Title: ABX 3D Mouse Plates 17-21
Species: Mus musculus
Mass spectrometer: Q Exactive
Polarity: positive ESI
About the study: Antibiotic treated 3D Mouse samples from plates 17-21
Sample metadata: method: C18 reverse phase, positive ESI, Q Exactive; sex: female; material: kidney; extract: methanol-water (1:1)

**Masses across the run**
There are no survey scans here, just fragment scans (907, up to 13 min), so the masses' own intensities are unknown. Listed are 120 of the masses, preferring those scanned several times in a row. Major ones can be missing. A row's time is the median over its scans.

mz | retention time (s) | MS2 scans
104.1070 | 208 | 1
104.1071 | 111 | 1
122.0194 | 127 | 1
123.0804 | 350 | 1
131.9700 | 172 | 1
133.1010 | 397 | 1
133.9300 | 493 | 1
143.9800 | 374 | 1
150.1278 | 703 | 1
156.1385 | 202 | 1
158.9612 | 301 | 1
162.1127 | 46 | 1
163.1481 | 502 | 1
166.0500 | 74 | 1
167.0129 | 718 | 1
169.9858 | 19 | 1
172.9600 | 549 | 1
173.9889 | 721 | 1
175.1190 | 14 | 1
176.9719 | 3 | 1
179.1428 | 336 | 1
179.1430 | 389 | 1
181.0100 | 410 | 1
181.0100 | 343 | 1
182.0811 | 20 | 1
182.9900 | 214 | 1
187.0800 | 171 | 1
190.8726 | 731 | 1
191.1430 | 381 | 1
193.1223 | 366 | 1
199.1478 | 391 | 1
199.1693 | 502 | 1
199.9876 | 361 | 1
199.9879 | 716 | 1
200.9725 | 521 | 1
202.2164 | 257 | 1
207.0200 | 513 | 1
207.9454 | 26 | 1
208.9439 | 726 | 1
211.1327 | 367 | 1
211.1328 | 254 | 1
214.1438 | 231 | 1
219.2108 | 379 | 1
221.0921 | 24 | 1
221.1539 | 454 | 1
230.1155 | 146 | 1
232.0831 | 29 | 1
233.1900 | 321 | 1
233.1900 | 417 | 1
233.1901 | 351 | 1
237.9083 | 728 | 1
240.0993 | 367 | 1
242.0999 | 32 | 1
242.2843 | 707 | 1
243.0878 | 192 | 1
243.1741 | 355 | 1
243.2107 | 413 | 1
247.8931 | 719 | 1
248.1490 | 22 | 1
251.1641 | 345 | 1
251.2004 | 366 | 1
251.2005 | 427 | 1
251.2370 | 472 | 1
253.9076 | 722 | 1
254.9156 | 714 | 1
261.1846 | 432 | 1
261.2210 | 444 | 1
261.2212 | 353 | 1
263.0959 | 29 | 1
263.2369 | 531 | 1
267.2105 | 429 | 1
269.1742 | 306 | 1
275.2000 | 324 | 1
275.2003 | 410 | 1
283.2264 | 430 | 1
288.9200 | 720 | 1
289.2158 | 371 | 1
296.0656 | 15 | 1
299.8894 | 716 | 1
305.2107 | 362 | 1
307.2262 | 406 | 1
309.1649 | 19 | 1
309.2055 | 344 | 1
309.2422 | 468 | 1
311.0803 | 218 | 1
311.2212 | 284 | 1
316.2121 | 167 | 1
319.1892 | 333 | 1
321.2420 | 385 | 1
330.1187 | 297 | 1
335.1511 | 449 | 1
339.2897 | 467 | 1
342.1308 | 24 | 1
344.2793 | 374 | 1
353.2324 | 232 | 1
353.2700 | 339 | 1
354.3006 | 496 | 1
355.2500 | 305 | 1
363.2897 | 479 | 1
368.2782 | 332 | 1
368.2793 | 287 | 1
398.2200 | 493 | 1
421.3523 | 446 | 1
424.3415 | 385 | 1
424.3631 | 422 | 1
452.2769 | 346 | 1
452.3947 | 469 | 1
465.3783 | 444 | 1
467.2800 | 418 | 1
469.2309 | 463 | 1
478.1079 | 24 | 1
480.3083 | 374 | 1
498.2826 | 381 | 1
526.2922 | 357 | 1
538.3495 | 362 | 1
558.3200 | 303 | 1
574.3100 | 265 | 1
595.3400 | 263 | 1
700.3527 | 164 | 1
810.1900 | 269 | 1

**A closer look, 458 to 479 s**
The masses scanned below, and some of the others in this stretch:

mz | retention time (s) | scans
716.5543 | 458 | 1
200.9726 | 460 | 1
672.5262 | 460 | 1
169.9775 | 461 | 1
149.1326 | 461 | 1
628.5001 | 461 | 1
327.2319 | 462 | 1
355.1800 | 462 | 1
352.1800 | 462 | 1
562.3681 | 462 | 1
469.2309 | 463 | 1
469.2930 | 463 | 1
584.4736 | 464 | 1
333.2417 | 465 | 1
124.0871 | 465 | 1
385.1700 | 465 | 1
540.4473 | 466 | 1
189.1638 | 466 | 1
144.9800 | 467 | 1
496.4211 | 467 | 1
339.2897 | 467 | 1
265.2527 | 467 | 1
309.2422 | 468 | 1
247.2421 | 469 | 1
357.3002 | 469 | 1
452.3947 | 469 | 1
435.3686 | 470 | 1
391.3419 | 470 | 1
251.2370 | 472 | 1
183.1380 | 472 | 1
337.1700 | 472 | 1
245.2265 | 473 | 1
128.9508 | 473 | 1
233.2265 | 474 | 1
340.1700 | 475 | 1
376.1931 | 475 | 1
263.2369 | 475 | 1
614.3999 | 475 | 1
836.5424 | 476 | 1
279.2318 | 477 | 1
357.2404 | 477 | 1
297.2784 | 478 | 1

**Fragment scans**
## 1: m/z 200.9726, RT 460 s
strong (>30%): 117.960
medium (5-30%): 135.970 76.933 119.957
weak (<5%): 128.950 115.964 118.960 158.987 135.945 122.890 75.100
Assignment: Reads as inorganic or metal-containing ion. Confidence 0.80.

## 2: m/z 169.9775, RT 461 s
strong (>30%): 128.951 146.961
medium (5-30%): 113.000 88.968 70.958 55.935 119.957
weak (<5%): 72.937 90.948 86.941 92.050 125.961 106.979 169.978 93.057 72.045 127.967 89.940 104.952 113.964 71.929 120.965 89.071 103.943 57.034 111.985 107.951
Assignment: Reads as inorganic or metal-containing ion. Confidence 0.80.

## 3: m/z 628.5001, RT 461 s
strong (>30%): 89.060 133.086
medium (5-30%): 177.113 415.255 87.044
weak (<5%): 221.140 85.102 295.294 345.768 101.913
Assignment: Tentatively CCCCCCCCCCCCCCOCCOCCOCCOCCOCCOCCOCCOCCOCCO or a related isomer (C32H66O10, [M+NH4]+). Confidence 0.66. Likely class: Organooxygen compounds.
Peak assignments: 87.044 = C4H7O2+ | 89.060 = C4H9O2+ | 133.086 = C6H13O3+ | 177.113 = C8H17O4+ | 415.255 = C18H39O10+

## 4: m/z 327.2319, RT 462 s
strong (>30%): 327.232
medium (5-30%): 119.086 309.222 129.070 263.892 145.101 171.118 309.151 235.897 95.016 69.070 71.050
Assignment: Composition C22H31O2+; not identified further. Confidence 0.98.
Peak assignments: 69.070 = C5H9+ | 71.050 = C4H7O+ | 119.086 = C9H11+ | 129.070 = C10H9+ | 145.101 = C11H13+ | 171.118 = C13H15+ | 309.222 = C22H29O+ (loss of H2O) | 327.232 = precursor
Possible structures (probability): Penostatin A, CCCCCCCC=CC1OC2C(=O)C=C3CC(O)CC3C2C=C1C as [M+H-H2O]+, p=0.11 | C=CC1(O)CCC2C3CC=C4C=C(OC)CCC4(C)C3=CCC21C as [M+H]+, p=0.09 | none of these, p=0.80

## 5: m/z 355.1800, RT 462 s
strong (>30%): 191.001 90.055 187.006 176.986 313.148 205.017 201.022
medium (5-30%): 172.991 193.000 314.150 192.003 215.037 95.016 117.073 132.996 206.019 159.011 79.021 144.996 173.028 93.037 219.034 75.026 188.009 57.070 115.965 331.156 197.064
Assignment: Fragments with one fitting formula: 90.055 C3H8NO2+, 57.070 C4H9+.

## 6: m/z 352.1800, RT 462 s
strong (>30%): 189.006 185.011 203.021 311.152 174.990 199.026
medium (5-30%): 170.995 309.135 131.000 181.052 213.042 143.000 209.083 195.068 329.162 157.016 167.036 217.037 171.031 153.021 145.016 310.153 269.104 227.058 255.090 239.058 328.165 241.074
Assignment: Reads as metal adduct ion. Confidence 0.76.

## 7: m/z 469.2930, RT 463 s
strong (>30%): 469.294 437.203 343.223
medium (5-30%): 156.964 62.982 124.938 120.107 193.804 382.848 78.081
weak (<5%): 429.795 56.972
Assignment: Tentative composition C27H42NaO5+. This scan alone may not settle the call.

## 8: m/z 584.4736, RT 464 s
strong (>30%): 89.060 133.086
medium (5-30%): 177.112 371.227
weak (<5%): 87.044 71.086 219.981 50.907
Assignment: Tentatively CCCCCCCCCCCCCCOCCOCCOCCOCCOCCOCCOCCOCCO or a related isomer (C30H62O9, [M+NH4]+). Confidence 0.60. Likely class: Organooxygen compounds.
Peak assignments: 87.044 = C4H7O2+ | 89.060 = C4H9O2+ | 133.086 = C6H13O3+ | 177.112 = C8H17O4+ | 371.227 = C16H35O9+

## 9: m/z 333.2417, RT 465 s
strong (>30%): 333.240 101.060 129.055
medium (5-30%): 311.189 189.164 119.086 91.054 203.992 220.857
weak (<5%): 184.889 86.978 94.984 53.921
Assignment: Fragments with one fitting formula: 129.055 C6H9O3+, 119.086 C9H11+, 101.060 C5H9O2+, 91.054 C7H7+. Possible markers: 91.054 (benzyl or tropylium).

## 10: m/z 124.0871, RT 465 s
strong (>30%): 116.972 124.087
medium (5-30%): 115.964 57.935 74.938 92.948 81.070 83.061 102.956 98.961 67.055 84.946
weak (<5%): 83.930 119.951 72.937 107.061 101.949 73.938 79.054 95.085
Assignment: Reads as inorganic or metal-containing ion. Confidence 0.80.

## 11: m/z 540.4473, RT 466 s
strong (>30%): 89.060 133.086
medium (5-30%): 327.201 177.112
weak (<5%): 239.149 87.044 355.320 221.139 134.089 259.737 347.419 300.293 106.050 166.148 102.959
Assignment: Tentatively CCCCCCCCCCCCCCOCCOCCOCCOCCOCCOCCOCCO or a related isomer (C28H58O8, [M+NH4]+). Confidence 0.61. Likely class: Organooxygen compounds.
Peak assignments: 327.201 = C14H31O8+

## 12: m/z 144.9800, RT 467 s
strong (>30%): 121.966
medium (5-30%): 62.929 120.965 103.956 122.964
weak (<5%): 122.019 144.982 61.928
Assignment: Reads as inorganic or metal-containing ion. Confidence 0.80.

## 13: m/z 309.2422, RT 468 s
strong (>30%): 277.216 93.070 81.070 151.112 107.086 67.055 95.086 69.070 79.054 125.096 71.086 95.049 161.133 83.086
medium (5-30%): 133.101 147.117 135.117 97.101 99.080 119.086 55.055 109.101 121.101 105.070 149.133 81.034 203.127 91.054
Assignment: Likely the lipid FA 18:3;O methyl ester (C19H32O3, [M+H]+). Confidence 0.75.
Peak assignments: 55.055 = C4H7+ | 67.055 = C5H7+ | 69.070 = C5H9+ | 71.086 = C5H11+ | 79.054 = C6H7+ | 81.034 = C5H5O+ | 81.070 = C6H9+ | 83.086 = C6H11+ | 91.054 = C7H7+ | 93.070 = C7H9+ | 95.049 = C6H7O+ | 95.086 = C7H11+ | 97.101 = C7H13+ | 99.080 = C6H11O+ | 105.070 = C8H9+ | 107.086 = C8H11+ | 109.101 = C8H13+ | 119.086 = C9H11+ | 121.101 = C9H13+ | 125.096 = C8H13O+ | 133.101 = C10H13+ | 135.117 = C10H15+ | 147.117 = C11H15+ | 149.133 = C11H17+ | 151.112 = C10H15O+ | 161.133 = C12H17+ | 277.216 = C18H29O2+ (loss of CH4O)

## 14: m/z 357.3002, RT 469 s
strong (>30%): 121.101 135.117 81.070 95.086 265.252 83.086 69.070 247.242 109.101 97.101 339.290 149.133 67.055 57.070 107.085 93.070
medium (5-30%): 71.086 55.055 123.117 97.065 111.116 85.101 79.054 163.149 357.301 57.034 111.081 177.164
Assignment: Tentatively the lipid MG 18:1 (C21H40O4, [M+H]+). Confidence 0.51.
Peak assignments: 55.055 = C4H7+ | 57.034 = C3H5O+ | 57.070 = C4H9+ | 67.055 = C5H7+ | 69.070 = C5H9+ | 71.086 = C5H11+ | 79.054 = C6H7+ | 81.070 = C6H9+ | 83.086 = C6H11+ | 85.101 = C6H13+ | 93.070 = C7H9+ | 95.086 = C7H11+ | 97.065 = C6H9O+ | 97.101 = C7H13+ | 107.085 = C8H11+ | 109.101 = C8H13+ | 111.081 = C7H11O+ | 111.116 = C8H15+ | 121.101 = C9H13+ | 123.117 = C9H15+ | 135.117 = C10H15+ | 149.133 = C11H17+ | 163.149 = C12H19+ | 177.164 = C13H21+ | 247.242 = C18H31+ | 265.252 = C18H33O+ (loss of C3H8O3) | 339.290 = C21H39O3+ (loss of H2O) | 357.301 = precursor

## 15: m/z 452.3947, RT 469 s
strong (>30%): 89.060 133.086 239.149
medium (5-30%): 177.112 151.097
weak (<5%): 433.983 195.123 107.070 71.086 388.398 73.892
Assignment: [M+NH4]+ of C24H50O6; probably CCCCCCCCCCCCCCOCCOCCOCCOCCOCCO or a near isomer. Confidence 0.75. Likely class: Organooxygen compounds.
Peak assignments: 151.097 = C6H15O4+ | 239.149 = C10H23O6+

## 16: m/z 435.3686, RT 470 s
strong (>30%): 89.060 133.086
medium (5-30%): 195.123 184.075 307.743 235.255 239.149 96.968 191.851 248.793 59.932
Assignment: Elutes with scan 15, and together they fit one molecule, C24H50O6, as [M+NH4]+ there and [M+H]+ here. The ion is then C24H51O6+.
Peak assignments: 195.123 = C8H19O5+ | 239.149 = C10H23O6+
Possible structures for C24H50O6 [M+H]+ (probability): CCCCCCCCCCCCCCOCCOCCOCCOCCOCCO, p=0.10 | OCCCCCCCCCCCCCCCCOCCOCCOCCOCCO (in silico), p=0.05 | CCCCCCCCCCCCCCC(O)COCCOCCOCCOCCO (in silico), p=0.03 | none of these, p=0.82

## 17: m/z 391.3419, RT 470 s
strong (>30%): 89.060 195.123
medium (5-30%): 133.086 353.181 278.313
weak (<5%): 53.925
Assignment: [M+H]+ of C22H46O5; probably 2-[2-[2-(2-tetradecoxyethoxy)ethoxy]ethoxy]ethanol, CCCCCCCCCCCCCCOCCOCCOCCOCCO or a near isomer. Confidence 0.72. Likely class: Organooxygen compounds.
Peak assignments: 195.123 = C8H19O5+

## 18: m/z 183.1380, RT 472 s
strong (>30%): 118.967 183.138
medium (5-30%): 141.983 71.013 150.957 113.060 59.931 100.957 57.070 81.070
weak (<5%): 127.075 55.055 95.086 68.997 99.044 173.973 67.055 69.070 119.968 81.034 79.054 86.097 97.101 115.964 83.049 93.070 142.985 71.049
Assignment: Tentative composition C11H19O2+. Some main peaks are unassigned, so the spectrum may be mixed.

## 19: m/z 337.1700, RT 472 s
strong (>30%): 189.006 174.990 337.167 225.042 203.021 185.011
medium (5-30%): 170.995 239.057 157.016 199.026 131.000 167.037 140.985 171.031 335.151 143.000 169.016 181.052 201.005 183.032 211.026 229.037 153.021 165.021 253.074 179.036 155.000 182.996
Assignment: Likely nickel adduct ion: NiC15H35O2S+. Confidence 0.66.

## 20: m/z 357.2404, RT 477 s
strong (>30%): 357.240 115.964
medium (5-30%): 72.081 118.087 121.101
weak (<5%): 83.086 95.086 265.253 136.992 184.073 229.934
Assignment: Tentative composition C21H34NaO3+. Another ion of the same compound would help confirm this.

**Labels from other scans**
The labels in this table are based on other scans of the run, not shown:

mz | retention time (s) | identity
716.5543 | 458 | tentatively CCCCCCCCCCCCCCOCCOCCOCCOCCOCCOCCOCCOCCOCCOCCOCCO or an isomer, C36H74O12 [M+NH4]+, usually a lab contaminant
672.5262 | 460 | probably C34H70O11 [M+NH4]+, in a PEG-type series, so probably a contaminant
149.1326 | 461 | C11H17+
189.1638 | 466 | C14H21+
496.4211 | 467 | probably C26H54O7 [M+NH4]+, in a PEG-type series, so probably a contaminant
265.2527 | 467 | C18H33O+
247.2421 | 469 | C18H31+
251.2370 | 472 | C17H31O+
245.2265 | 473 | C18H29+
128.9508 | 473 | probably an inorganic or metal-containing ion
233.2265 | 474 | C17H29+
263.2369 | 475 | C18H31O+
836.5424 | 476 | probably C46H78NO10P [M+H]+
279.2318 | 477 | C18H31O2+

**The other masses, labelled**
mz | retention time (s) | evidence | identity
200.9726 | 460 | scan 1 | probably an inorganic or metal-containing ion
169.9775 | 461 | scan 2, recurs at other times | probably an inorganic or metal-containing ion (perhaps background, or a peak's tail)
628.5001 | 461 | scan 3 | tentatively CCCCCCCCCCCCCCOCCOCCOCCOCCOCCOCCOCCOCCOCCO or an isomer, C32H66O10 [M+NH4]+, usually a lab contaminant
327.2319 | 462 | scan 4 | C22H31O2+
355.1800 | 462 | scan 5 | unlabelled
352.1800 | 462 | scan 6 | probably a metal adduct ion
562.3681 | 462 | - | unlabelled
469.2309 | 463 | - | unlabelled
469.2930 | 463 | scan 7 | tentatively C27H42NaO5+
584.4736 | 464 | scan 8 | tentatively CCCCCCCCCCCCCCOCCOCCOCCOCCOCCOCCOCCOCCO or an isomer, C30H62O9 [M+NH4]+, usually a lab contaminant
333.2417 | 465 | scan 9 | unlabelled
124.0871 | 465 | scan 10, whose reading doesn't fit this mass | unlabelled
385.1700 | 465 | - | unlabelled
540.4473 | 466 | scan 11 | tentatively CCCCCCCCCCCCCCOCCOCCOCCOCCOCCOCCOCCO or an isomer, C28H58O8 [M+NH4]+, usually a lab contaminant
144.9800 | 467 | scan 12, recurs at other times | probably an inorganic or metal-containing ion (perhaps background, or a peak's tail)
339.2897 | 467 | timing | probably [M+H-H2O]+ of the molecule that gives 357.3002 (tentatively MG 18:1)
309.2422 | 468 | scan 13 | likely FA 18:3;O methyl ester, C19H32O3 [M+H]+
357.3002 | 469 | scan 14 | tentatively MG 18:1, C21H40O4 [M+H]+
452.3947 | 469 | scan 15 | likely CCCCCCCCCCCCCCOCCOCCOCCOCCOCCO or an isomer, C24H50O6 [M+NH4]+, usually a lab contaminant
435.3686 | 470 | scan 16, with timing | probably [M+H]+ of the molecule that gives 452.3947 (likely CCCCCCCCCCCCCCOCCOCCOCCOCCOCCO or an isomer), usually a lab contaminant
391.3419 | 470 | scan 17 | likely 2-[2-[2-(2-tetradecoxyethoxy)ethoxy]ethoxy]ethanol or an isomer, C22H46O5 [M+H]+, usually a lab contaminant
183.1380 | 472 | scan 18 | tentatively C11H19O2+ (the spectrum may be mixed)
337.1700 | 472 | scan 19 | probably a nickel adduct ion
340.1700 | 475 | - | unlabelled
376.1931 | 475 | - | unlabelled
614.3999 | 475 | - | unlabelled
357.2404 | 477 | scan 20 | tentatively C21H34NaO3+
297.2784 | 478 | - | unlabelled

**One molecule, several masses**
- At 469 s, 2 masses probably come from one molecule, tentatively MG 18:1 (C21H40O4): 357.3002 [M+H]+ and 339.2897 [M+H-H2O]+.
- At 469 s, 2 masses probably come from one molecule, likely CCCCCCCCCCCCCCOCCOCCOCCOCCOCCO or an isomer (C24H50O6), usually a lab contaminant: 452.3947 [M+NH4]+ and 435.3686 [M+H]+.